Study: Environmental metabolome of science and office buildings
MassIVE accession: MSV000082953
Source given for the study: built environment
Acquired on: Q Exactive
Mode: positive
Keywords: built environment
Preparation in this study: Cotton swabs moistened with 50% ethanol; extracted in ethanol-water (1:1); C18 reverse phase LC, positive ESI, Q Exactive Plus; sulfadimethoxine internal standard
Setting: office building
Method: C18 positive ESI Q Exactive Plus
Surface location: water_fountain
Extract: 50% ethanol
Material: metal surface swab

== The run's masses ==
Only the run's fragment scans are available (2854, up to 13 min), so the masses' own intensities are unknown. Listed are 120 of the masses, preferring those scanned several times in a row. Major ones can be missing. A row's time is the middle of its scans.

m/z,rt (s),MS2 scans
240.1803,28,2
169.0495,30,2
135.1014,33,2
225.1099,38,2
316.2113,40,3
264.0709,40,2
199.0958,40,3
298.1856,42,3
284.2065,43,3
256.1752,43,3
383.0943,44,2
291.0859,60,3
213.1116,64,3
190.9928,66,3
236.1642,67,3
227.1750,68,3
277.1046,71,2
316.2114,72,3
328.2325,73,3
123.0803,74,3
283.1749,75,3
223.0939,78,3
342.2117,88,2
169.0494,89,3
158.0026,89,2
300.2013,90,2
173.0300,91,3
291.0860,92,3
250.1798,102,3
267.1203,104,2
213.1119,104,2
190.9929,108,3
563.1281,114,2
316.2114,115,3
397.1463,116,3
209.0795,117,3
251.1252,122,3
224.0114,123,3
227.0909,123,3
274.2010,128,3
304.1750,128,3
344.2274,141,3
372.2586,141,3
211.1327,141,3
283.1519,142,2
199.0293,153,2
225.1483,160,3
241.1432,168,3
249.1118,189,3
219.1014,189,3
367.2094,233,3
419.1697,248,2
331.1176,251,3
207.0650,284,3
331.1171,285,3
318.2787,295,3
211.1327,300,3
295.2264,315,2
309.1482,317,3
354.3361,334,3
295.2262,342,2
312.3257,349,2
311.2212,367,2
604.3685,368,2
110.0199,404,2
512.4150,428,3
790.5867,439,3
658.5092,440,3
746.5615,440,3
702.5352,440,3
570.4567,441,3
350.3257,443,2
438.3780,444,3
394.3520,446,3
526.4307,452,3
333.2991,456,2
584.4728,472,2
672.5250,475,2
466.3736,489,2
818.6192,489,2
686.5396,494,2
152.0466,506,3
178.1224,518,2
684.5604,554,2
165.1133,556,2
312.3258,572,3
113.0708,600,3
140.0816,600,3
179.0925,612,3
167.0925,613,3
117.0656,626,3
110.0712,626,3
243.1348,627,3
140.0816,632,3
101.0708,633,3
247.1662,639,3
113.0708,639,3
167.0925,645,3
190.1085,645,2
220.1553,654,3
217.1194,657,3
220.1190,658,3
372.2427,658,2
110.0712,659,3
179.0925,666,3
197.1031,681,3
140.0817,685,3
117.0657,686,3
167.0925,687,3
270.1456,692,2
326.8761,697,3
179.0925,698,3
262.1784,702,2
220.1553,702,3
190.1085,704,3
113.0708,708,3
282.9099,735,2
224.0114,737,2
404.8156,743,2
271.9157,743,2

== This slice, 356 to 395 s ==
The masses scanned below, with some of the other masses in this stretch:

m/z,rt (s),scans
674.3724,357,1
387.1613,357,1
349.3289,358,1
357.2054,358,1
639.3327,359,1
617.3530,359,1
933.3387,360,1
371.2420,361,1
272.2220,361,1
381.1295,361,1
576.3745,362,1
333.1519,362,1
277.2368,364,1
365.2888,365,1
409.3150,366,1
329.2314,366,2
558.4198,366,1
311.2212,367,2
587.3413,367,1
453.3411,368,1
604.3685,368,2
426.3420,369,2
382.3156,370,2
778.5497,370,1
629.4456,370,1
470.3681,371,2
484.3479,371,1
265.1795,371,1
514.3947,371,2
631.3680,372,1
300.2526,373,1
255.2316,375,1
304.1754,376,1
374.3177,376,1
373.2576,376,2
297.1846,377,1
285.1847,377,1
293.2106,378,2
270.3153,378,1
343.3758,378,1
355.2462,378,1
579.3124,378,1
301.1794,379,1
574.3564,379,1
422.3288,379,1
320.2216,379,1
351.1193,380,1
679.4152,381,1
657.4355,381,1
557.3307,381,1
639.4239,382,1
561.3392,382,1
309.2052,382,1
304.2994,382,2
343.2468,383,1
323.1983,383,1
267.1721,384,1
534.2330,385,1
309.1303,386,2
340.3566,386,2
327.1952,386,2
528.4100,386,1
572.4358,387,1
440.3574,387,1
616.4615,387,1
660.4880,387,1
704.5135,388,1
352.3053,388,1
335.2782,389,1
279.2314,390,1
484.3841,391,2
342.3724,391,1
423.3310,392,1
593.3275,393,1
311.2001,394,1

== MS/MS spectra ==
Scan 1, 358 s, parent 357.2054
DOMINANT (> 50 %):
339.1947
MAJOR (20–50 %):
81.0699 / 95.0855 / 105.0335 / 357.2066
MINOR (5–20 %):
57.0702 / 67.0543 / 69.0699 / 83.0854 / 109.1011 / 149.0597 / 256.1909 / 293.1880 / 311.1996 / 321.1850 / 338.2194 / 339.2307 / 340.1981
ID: The ion is C22H29O4+. Confidence 0.97.
Assigned peaks:
- 57.0702 C4H9+
- 67.0543 C5H7+
- 69.0699 C5H9+
- 81.0699 C6H9+
- 83.0854 C6H11+
- 95.0855 C7H11+
- 105.0335 C7H5O+
- 109.1011 C8H13+
- 149.0597 C9H9O2+
- 311.1996 C21H27O2+
- 321.1850 C22H25O2+
- 339.1947 C22H27O3+
- 357.2066 C22H29O4+ (precursor)

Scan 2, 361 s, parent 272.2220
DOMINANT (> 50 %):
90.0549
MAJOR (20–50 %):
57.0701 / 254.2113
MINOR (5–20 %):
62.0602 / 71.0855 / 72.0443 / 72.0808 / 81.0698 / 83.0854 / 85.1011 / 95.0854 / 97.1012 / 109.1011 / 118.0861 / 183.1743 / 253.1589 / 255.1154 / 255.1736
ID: C15H30NO3+; most likely C15H29NO3 as [M+H]+. No structure assigned. Confidence 0.85.
Assigned peaks:
- 57.0701 C4H9+
- 62.0602 C2H8NO+
- 71.0855 C5H11+
- 72.0443 C3H6NO+
- 72.0808 C4H10N+
- 81.0698 C6H9+
- 83.0854 C6H11+
- 85.1011 C6H13+
- 90.0549 C3H8NO2+
- 95.0854 C7H11+
- 97.1012 C7H13+
- 109.1011 C8H13+
- 118.0861 C5H12NO2+
- 183.1743 C12H23O+
- 254.2113 C15H28NO2+

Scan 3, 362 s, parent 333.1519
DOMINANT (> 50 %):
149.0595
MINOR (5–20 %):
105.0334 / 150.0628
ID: Formula candidates: C13H26NaO8+, score 0.11. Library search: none.

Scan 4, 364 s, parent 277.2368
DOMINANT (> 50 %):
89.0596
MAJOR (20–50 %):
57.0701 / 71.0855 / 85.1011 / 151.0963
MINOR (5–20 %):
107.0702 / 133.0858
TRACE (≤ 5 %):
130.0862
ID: The ion is C15H33O4+. Confidence 1.00. Likely class: Organooxygen compounds.
Assigned peaks:
- 57.0701 C4H9+
- 71.0855 C5H11+
- 85.1011 C6H13+
- 107.0702 C4H11O3+
- 151.0963 C6H15O4+

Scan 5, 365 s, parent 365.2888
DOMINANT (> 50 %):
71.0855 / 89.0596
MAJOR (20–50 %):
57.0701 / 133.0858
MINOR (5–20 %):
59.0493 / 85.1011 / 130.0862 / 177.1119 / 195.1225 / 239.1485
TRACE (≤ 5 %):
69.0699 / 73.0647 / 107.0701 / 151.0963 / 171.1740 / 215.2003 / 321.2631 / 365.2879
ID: C19H41O6+; most likely C19H40O6 as [M+H]+. No structure assigned. Confidence 0.99. Likely class: Organooxygen compounds.
Assigned peaks:
- 57.0701 C4H9+
- 59.0493 C3H7O+
- 71.0855 C5H11+
- 73.0647 C4H9O+
- 85.1011 C6H13+
- 89.0596 C4H9O2+
- 133.0858 C6H13O3+
- 171.1740 C11H23O+
- 177.1119 C8H17O4+
- 195.1225 C8H19O5+
- 239.1485 C10H23O6+
- 321.2631 C17H37O5+
- 365.2879 C19H41O6+ (precursor)

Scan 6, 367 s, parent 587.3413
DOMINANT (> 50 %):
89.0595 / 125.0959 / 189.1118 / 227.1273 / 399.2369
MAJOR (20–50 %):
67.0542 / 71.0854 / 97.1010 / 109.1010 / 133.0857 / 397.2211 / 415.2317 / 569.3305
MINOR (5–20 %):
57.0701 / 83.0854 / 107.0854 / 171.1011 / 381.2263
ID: Ion formula probably C30H51O11+. This ion alone may not settle the call. Confidence 0.78.
Assigned peaks:
- 57.0701 C4H9+
- 67.0542 C5H7+
- 71.0854 C5H11+
- 83.0854 C6H11+
- 89.0595 C4H9O2+
- 97.1010 C7H13+
- 107.0854 C8H11+
- 109.1010 C8H13+
- 125.0959 C8H13O+
- 133.0857 C6H13O3+
- 171.1011 C9H15O3+
- 189.1118 C9H17O4+
- 227.1273 C12H19O4+
- 381.2263 C21H33O6+
- 397.2211 C21H33O7+
- 399.2369 C21H35O7+
- 415.2317 C21H35O8+
- 569.3305 C30H49O10+

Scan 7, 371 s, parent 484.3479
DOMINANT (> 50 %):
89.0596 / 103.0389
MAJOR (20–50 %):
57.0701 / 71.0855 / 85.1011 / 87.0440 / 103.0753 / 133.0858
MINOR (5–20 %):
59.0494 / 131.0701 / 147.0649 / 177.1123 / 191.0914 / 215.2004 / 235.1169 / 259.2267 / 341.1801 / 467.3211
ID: C23H50NO9+; most likely C23H46O9 as [M+NH4]+. No structure assigned. Confidence 0.98.
Assigned peaks:
- 57.0701 C4H9+
- 59.0494 C3H7O+
- 71.0855 C5H11+
- 85.1011 C6H13+
- 87.0440 C4H7O2+
- 89.0596 C4H9O2+
- 103.0389 C4H7O3+
- 103.0753 C5H11O2+
- 131.0701 C6H11O3+
- 133.0858 C6H13O3+
- 147.0649 C6H11O4+
- 177.1123 C8H17O4+
- 191.0914 C8H15O5+
- 215.2004 C13H27O2+
- 235.1169 C10H19O6+
- 259.2267 C15H31O3+
- 341.1801 C14H29O9+
- 467.3211 C23H47O9+
Possible structures for C23H46O9 [M+NH4]+ (probability):
- CCCCCCCCCOCCOCCOCCOCCOCCOCCOCC(=O)O (in silico): 18%
- other: 82%

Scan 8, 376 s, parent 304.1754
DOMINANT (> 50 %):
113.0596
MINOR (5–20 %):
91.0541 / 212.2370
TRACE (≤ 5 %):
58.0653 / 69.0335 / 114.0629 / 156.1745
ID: Tentatively C=C(C)C(=O)OCCOCCOCCOC(=O)C(=C)C or a related isomer (C14H22O6, [M+NH4]+). Confidence 0.52. Likely class: Carboxylic acids and derivatives.
Assigned peaks:
- 91.0541 C7H7+
- 113.0596 C6H9O2+
Possible structures for C14H22O6 [M+NH4]+ (probability):
- C=C(C)C(=O)OCCOCCOCCOC(=O)C(=C)C: 47%
- other: 53%

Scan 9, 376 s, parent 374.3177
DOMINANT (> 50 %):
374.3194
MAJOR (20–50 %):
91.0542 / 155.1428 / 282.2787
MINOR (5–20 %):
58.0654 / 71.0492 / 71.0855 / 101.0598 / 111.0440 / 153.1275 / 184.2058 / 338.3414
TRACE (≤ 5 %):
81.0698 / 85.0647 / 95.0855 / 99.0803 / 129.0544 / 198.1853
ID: Mass differences fit HCl to 338.3414. By mass alone: 155.1428 C10H19O+, 153.1275 C10H17O+, 129.0544 C6H9O3+, 111.0440 C6H7O2+, 101.0598 C5H9O2+, 99.0803 C6H11O+, 95.0855 C7H11+, 91.0542 C7H7+, 85.0647 C5H9O+, 81.0698 C6H9+, 71.0855 C5H11+, 71.0492 C4H7O+, 58.0654 C3H8N+. Commonly read as 91.0542 (benzyl or tropylium), though other structures fit. No confident formula. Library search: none.

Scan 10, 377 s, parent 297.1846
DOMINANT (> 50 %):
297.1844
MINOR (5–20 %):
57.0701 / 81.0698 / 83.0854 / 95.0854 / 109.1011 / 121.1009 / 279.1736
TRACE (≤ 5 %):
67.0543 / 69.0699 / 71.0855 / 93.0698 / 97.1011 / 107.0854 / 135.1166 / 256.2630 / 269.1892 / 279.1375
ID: The ion is C20H25O2+. Confidence 0.99.
Assigned peaks:
- 57.0701 C4H9+
- 67.0543 C5H7+
- 69.0699 C5H9+
- 71.0855 C5H11+
- 81.0698 C6H9+
- 83.0854 C6H11+
- 93.0698 C7H9+
- 95.0854 C7H11+
- 97.1011 C7H13+
- 107.0854 C8H11+
- 109.1011 C8H13+
- 121.1009 C9H13+
- 135.1166 C10H15+
- 269.1892 C19H25O+
- 279.1736 C20H23O+
- 297.1844 C20H25O2+ (precursor)

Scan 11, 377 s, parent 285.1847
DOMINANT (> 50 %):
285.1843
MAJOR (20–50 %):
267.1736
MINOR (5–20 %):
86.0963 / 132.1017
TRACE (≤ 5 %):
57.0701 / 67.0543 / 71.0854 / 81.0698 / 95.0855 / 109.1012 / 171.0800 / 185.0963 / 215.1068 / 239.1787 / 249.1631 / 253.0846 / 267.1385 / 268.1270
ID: Mass differences fit H2O to 267.1736, 2 H2O to 249.1631, CH2O2 to 239.1787. By mass alone: 109.1012 C8H13+, 95.0855 C7H11+, 86.0963 C5H12N+, 81.0698 C6H9+, 71.0854 C5H11+, 67.0543 C5H7+, 57.0701 C4H9+. Commonly read as 86.0963 (leucine or isoleucine immonium), though other structures fit. No confident formula. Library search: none.

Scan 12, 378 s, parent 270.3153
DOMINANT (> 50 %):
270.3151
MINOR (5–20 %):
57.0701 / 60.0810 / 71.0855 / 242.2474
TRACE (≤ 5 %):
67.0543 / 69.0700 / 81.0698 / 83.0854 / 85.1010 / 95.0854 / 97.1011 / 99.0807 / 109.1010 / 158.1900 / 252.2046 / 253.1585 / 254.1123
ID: The ion is C18H40N+. Confidence 0.94. Likely class: Organonitrogen compounds. Possibly formed in the source.
Assigned peaks:
- 57.0701 C4H9+
- 60.0810 C3H10N+
- 69.0700 C5H9+
- 71.0855 C5H11+
- 83.0854 C6H11+
- 85.1010 C6H13+
- 97.1011 C7H13+
- 158.1900 C10H24N+
- 270.3151 C18H40N+ (precursor)

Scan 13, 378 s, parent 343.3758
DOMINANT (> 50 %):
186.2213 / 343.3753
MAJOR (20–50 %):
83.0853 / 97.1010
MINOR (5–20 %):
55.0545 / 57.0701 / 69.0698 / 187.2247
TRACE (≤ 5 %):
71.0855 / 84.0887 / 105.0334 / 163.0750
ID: Ion formula probably C22H48NO+. The selected precursor is its M+1 isotope peak. Confidence 0.81.

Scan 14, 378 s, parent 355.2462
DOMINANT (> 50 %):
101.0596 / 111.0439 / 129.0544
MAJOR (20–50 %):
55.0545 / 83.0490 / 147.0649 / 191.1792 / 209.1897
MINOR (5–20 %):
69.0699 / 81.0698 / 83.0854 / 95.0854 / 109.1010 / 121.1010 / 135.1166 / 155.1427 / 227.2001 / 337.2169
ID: The ion is C20H35O5+. Confidence 0.98.
Assigned peaks:
- 55.0545 C4H7+
- 69.0699 C5H9+
- 81.0698 C6H9+
- 83.0490 C5H7O+
- 83.0854 C6H11+
- 95.0854 C7H11+
- 101.0596 C5H9O2+
- 109.1010 C8H13+
- 111.0439 C6H7O2+
- 121.1010 C9H13+
- 129.0544 C6H9O3+
- 135.1166 C10H15+
- 147.0649 C6H11O4+
- 155.1427 C10H19O+
- 191.1792 C14H23+
- 209.1897 C14H25O+
- 227.2001 C14H27O2+

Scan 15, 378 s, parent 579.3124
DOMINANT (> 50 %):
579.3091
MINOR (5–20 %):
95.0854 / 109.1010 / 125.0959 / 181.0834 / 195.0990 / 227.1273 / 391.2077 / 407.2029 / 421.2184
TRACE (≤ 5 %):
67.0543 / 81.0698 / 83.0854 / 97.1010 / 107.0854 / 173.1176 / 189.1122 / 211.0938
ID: By mass alone: 125.0959 C8H13O+, 109.1010 C8H13+, 107.0854 C8H11+, 97.1010 C7H13+, 95.0854 C7H11+, 83.0854 C6H11+, 81.0698 C6H9+, 67.0543 C5H7+. Formula candidates: C29H48NaO10+, score 0.12. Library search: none.

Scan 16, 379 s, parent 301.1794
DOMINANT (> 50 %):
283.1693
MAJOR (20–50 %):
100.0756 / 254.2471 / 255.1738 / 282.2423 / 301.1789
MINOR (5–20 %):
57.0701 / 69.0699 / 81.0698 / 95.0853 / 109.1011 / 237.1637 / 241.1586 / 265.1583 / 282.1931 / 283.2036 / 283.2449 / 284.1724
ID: The ion is C19H25O3+. Confidence 0.99.
Assigned peaks:
- 57.0701 C4H9+
- 69.0699 C5H9+
- 81.0698 C6H9+
- 95.0853 C7H11+
- 109.1011 C8H13+
- 237.1637 C18H21+
- 241.1586 C17H21O+
- 255.1738 C18H23O+
- 265.1583 C19H21O+
- 283.1693 C19H23O2+
- 301.1789 C19H25O3+ (precursor)

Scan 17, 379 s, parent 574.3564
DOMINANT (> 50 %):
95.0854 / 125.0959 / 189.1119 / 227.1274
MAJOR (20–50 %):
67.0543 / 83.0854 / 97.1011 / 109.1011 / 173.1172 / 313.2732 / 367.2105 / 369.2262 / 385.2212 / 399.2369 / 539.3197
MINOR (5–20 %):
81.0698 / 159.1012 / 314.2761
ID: Mass differences fit H2O + NH3 to 539.3197. By mass alone: 173.1172 C9H17O3+, 159.1012 C8H15O3+, 125.0959 C8H13O+, 109.1011 C8H13+, 97.1011 C7H13+, 95.0854 C7H11+, 83.0854 C6H11+, 81.0698 C6H9+, 67.0543 C5H7+. Formula candidates: C29H52NO10+, score 0.29. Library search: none.

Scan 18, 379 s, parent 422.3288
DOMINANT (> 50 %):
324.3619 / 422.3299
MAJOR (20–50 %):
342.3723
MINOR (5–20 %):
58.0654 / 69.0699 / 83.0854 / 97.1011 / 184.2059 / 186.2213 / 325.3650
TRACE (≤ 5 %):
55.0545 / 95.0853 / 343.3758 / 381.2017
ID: Mass differences fit SO3 to 342.3723. By mass alone: 97.1011 C7H13+, 83.0854 C6H11+, 69.0699 C5H9+, 58.0654 C3H8N+. Formula candidates: C22H48NO4S+, score 0.16. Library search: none.

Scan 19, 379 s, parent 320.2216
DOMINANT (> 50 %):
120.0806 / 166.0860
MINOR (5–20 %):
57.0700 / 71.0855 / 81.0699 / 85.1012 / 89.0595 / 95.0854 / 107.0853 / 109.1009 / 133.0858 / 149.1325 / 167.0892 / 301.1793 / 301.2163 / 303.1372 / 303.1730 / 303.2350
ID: C19H29NO3, [M+H]+: Phe-C10:0 or an isomer (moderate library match). CCCCCCCCCC(=O)NC(Cc1ccccc1)C(=O)O.
Assigned peaks:
- 57.0700 C4H9+
- 71.0855 C5H11+
- 81.0699 C6H9+
- 85.1012 C6H13+
- 95.0854 C7H11+
- 107.0853 C8H11+
- 120.0806 C8H10N+
- 166.0860 C9H12NO2+

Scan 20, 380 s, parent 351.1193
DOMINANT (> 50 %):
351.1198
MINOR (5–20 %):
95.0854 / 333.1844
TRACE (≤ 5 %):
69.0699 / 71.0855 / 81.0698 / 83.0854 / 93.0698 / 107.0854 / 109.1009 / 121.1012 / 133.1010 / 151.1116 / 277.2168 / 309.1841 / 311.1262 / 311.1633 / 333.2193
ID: The ion is C19H20NaO5+. Confidence 0.96. Likely class: Benzene and substituted derivatives. This ion alone may not settle the call.
Assigned peaks:
- 69.0699 C5H9+
- 71.0855 C5H11+
- 81.0698 C6H9+
- 83.0854 C6H11+
- 93.0698 C7H9+
- 95.0854 C7H11+
- 107.0854 C8H11+
- 109.1009 C8H13+
- 121.1012 C9H13+
- 133.1010 C10H13+
- 151.1116 C10H15O+
- 351.1198 C19H20NaO5+ (precursor)

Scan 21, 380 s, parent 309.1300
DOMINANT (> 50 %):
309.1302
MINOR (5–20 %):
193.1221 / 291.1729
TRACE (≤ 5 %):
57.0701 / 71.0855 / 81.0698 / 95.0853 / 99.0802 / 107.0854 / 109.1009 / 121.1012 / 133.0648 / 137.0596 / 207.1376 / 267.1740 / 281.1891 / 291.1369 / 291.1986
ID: Ion formula probably C14H22NaO6+. This ion alone may not settle the call. Confidence 0.58.
Assigned peaks:
- 57.0701 C4H9+
- 71.0855 C5H11+
- 81.0698 C6H9+
- 95.0853 C7H11+
- 99.0802 C6H11O+
- 107.0854 C8H11+
- 109.1009 C8H13+
- 121.1012 C9H13+
- 133.0648 C9H9O+
- 137.0596 C8H9O2+
- 193.1221 C12H17O2+
- 207.1376 C13H19O2+
- 309.1302 C14H22NaO6+ (precursor)

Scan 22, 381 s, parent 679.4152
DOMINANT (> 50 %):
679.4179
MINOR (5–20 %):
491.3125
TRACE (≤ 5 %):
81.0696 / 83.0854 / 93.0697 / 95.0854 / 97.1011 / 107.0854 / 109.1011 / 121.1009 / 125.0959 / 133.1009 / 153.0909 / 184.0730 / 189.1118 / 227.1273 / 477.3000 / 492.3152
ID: By mass alone: 153.0909 C9H13O2+, 133.1009 C10H13+, 125.0959 C8H13O+, 121.1009 C9H13+, 109.1011 C8H13+, 107.0854 C8H11+, 97.1011 C7H13+, 95.0854 C7H11+, 93.0697 C7H9+, 83.0854 C6H11+, 81.0696 C6H9+. Formula candidates: C36H59N2O10+, score 0.45. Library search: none.

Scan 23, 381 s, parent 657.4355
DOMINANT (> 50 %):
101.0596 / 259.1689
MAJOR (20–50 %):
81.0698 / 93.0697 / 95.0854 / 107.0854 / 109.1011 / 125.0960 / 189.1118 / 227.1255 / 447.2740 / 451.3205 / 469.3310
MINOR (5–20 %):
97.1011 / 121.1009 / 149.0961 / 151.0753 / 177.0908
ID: Formula candidates: C39H61O8+, score 0.84. Top candidate: [M+H]+ of C39H60O8. Under C39H61O8+: peaks explained: 469.3310 C30H45O4+, 451.3205 C30H43O3+, 447.2740 C26H39O6+, 259.1689 C17H23O2+, 189.1118 C9H17O4+, 177.0908 C11H13O2+, 151.0753 C9H11O2+, 149.0961 C10H13O+, 125.0960 C8H13O+, 121.1009 C9H13+, 109.1011 C8H13+, 107.0854 C8H11+, 101.0596 C5H9O2+, 97.1011 C7H13+, 95.0854 C7H11+, 93.0697 C7H9+, 81.0698 C6H9+. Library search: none.

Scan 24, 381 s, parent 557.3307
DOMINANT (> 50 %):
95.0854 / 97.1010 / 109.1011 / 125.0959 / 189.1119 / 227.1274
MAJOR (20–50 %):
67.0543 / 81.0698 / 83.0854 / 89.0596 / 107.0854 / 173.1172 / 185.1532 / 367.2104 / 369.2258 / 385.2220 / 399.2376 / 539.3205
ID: Ion formula probably C29H49O10+. Confidence 0.81.
Assigned peaks:
- 67.0543 C5H7+
- 81.0698 C6H9+
- 83.0854 C6H11+
- 89.0596 C4H9O2+
- 95.0854 C7H11+
- 97.1010 C7H13+
- 107.0854 C8H11+
- 109.1011 C8H13+
- 125.0959 C8H13O+
- 173.1172 C9H17O3+
- 185.1532 C11H21O2+
- 189.1119 C9H17O4+
- 227.1274 C12H19O4+
- 367.2104 C20H31O6+
- 369.2258 C20H33O6+
- 385.2220 C20H33O7+
- 399.2376 C21H35O7+
- 539.3205 C29H47O9+

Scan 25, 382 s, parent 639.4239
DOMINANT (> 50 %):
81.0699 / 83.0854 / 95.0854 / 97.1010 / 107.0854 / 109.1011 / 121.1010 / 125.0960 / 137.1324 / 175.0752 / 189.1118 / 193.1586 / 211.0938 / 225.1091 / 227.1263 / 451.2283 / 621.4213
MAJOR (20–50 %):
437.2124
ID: By mass alone: 137.1324 C10H17+, 125.0960 C8H13O+, 121.1010 C9H13+, 109.1011 C8H13+, 107.0854 C8H11+, 97.1010 C7H13+, 95.0854 C7H11+, 83.0854 C6H11+, 81.0699 C6H9+. No confident formula. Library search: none.

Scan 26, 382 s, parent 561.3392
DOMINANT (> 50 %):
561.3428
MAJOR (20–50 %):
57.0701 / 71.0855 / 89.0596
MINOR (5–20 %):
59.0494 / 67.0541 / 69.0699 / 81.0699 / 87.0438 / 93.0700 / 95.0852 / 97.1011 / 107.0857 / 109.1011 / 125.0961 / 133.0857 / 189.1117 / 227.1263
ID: By mass alone: 133.0857 C6H13O3+, 125.0961 C8H13O+, 109.1011 C8H13+, 107.0857 C8H11+, 97.1011 C7H13+, 95.0852 C7H11+, 93.0700 C7H9+, 89.0596 C4H9O2+, 87.0438 C4H7O2+, 81.0699 C6H9+, 71.0855 C5H11+, 69.0699 C5H9+, 67.0541 C5H7+, 59.0494 C3H7O+, 57.0701 C4H9+. Commonly read as 133.0857 (polyethylene glycol unit), 89.0596 (polyethylene glycol unit), though other structures fit. Formula candidates: C30H50NaO8+, score 0.48; C27H49N2O10+, score 0.16. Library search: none.

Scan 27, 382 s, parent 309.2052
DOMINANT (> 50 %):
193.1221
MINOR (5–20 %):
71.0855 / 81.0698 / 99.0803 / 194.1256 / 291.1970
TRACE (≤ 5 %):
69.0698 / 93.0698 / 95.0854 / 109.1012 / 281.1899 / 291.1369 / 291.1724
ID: A weak lead: FA 18:4;O2, C18H28O4, [M+H]+. Confidence 0.54.
Assigned peaks:
- 71.0855 C5H11+
- 81.0698 C6H9+
- 95.0854 C7H11+
- 99.0803 C6H11O+
- 193.1221 C12H17O2+

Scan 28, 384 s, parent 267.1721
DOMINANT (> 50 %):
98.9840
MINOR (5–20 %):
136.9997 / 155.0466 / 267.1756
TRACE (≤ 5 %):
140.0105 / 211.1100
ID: Formula C12H27O4P, ion [M+H]+. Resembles Tributyl phosphate (CCCCOP(=O)(OCCCC)OCCCC) but not peak for peak; possibly an isomer. Class: Organic acids and derivatives / Organic phosphoric acids and derivatives.
Assigned peaks:
- 98.9840 H4O4P+
- 155.0466 C4H12O4P+
- 211.1100 C8H20O4P+

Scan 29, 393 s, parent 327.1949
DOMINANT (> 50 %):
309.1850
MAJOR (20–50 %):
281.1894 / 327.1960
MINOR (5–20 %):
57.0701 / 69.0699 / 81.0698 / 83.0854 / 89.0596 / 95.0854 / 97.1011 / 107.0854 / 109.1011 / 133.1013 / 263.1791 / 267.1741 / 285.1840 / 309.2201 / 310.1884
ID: The ion is C21H27O3+. Confidence 1.00.
Assigned peaks:
- 57.0701 C4H9+
- 69.0699 C5H9+
- 81.0698 C6H9+
- 83.0854 C6H11+
- 95.0854 C7H11+
- 97.1011 C7H13+
- 107.0854 C8H11+
- 109.1011 C8H13+
- 133.1013 C10H13+
- 263.1791 C20H23+
- 267.1741 C19H23O+
- 281.1894 C20H25O+
- 285.1840 C19H25O2+
- 309.1850 C21H25O2+
- 327.1960 C21H27O3+ (precursor)

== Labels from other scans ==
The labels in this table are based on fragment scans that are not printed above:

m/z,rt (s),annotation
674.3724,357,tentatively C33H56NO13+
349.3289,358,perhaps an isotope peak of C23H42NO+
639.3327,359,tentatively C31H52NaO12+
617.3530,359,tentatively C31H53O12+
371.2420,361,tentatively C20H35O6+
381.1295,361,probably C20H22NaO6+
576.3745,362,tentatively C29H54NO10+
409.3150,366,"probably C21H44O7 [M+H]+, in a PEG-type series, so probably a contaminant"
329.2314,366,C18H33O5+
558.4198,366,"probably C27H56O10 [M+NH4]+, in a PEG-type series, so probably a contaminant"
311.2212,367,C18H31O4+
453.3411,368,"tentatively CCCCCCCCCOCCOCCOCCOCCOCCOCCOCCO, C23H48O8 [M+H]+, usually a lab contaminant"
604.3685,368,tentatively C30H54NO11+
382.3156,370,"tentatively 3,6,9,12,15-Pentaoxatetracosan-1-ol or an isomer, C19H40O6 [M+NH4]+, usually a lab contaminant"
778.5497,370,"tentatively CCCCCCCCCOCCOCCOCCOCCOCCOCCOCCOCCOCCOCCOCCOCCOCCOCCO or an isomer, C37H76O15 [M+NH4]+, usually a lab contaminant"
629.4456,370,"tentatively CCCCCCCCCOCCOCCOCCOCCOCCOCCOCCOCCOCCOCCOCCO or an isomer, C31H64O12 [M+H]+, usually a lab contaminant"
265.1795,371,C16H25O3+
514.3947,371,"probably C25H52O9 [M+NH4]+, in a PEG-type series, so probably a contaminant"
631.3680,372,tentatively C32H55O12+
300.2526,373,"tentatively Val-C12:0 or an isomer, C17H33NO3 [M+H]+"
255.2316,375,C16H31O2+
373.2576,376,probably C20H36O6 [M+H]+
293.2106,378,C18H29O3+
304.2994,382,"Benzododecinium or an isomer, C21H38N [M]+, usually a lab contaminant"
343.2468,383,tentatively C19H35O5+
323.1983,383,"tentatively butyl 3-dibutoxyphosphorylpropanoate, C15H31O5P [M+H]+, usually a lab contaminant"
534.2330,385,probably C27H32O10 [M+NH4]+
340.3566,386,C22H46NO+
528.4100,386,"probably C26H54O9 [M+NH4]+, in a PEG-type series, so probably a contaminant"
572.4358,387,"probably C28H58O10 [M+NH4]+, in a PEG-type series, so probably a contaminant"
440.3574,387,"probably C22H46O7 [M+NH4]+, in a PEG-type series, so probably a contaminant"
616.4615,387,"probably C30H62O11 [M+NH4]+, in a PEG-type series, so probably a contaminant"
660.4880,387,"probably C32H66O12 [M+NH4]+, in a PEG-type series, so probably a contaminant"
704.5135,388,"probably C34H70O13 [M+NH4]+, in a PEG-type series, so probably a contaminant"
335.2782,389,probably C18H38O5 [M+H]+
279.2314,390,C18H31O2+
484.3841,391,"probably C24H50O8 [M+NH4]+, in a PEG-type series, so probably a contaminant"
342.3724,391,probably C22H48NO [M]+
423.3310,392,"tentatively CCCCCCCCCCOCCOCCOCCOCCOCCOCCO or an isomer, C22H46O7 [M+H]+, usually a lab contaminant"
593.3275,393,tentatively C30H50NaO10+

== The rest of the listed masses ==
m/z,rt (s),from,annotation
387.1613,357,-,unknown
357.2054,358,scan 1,C22H29O4+
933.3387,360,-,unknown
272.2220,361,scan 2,probably C15H29NO3 [M+H]+
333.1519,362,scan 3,unknown
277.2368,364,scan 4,"C15H33O4+, in a PEG-type series, so probably a contaminant"
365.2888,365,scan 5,"probably C19H40O6 [M+H]+, in a PEG-type series, so probably a contaminant"
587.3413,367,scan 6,tentatively C30H51O11+
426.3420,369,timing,"probably [M+NH4]+ of the molecule that gives 409.3150 (C21H44O7), in a PEG-type series, so probably a contaminant"
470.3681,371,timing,"probably [M+NH4]+ of the molecule that gives 453.3411 (tentatively CCCCCCCCCOCCOCCOCCOCCOCCOCCOCCO), usually a lab contaminant"
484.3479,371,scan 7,probably C23H46O9 [M+NH4]+
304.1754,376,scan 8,"tentatively C=C(C)C(=O)OCCOCCOCCOC(=O)C(=C)C or an isomer, C14H22O6 [M+NH4]+, usually a lab contaminant"
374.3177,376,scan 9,unknown
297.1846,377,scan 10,C20H25O2+
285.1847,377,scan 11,unknown
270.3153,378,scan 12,C18H40N+
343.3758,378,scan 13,perhaps an isotope peak of C22H48NO+
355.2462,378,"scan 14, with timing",probably [M+H-H2O]+ of the molecule that gives 373.2576 (C20H36O6)
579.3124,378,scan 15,unknown
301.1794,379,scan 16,C19H25O3+
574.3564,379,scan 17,unknown
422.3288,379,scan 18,unknown
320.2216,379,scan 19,"tentatively Phe-C10:0 or an isomer, C19H29NO3 [M+H]+"
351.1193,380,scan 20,probably C19H20NaO5+
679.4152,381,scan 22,unknown
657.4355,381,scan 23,unknown
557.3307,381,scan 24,tentatively C29H49O10+
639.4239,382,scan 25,unknown
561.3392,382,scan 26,unknown
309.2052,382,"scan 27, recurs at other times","tentatively FA 18:4;O2, C18H28O4 [M+H]+ (perhaps background, or a peak's tail)"
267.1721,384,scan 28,"tentatively Tributyl phosphate or an isomer, C12H27O4P [M+H]+, usually a lab contaminant"
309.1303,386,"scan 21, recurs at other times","tentatively C14H22NaO6+ (perhaps background, or a peak's tail)"
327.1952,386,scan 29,C21H27O3+
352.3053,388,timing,probably [M+NH4]+ of the molecule that gives 335.2782 (C18H38O5)
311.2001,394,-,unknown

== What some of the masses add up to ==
- At 366 s, 2 masses probably come from one molecule, C21H44O7, in a PEG-type series, so probably a contaminant: 409.3150 [M+H]+ and 426.3420 [M+NH4]+.
- At 368 s, 2 masses probably come from one molecule, tentatively CCCCCCCCCOCCOCCOCCOCCOCCOCCOCCO (C23H48O8), usually a lab contaminant: 453.3411 [M+H]+ and 470.3681 [M+NH4]+.
- At 376 s, 2 masses probably come from one molecule, C20H36O6: 373.2576 [M+H]+ and 355.2462 [M+H-H2O]+.
- At 389 s, 2 masses probably come from one molecule, C18H38O5: 335.2782 [M+H]+ and 352.3053 [M+NH4]+.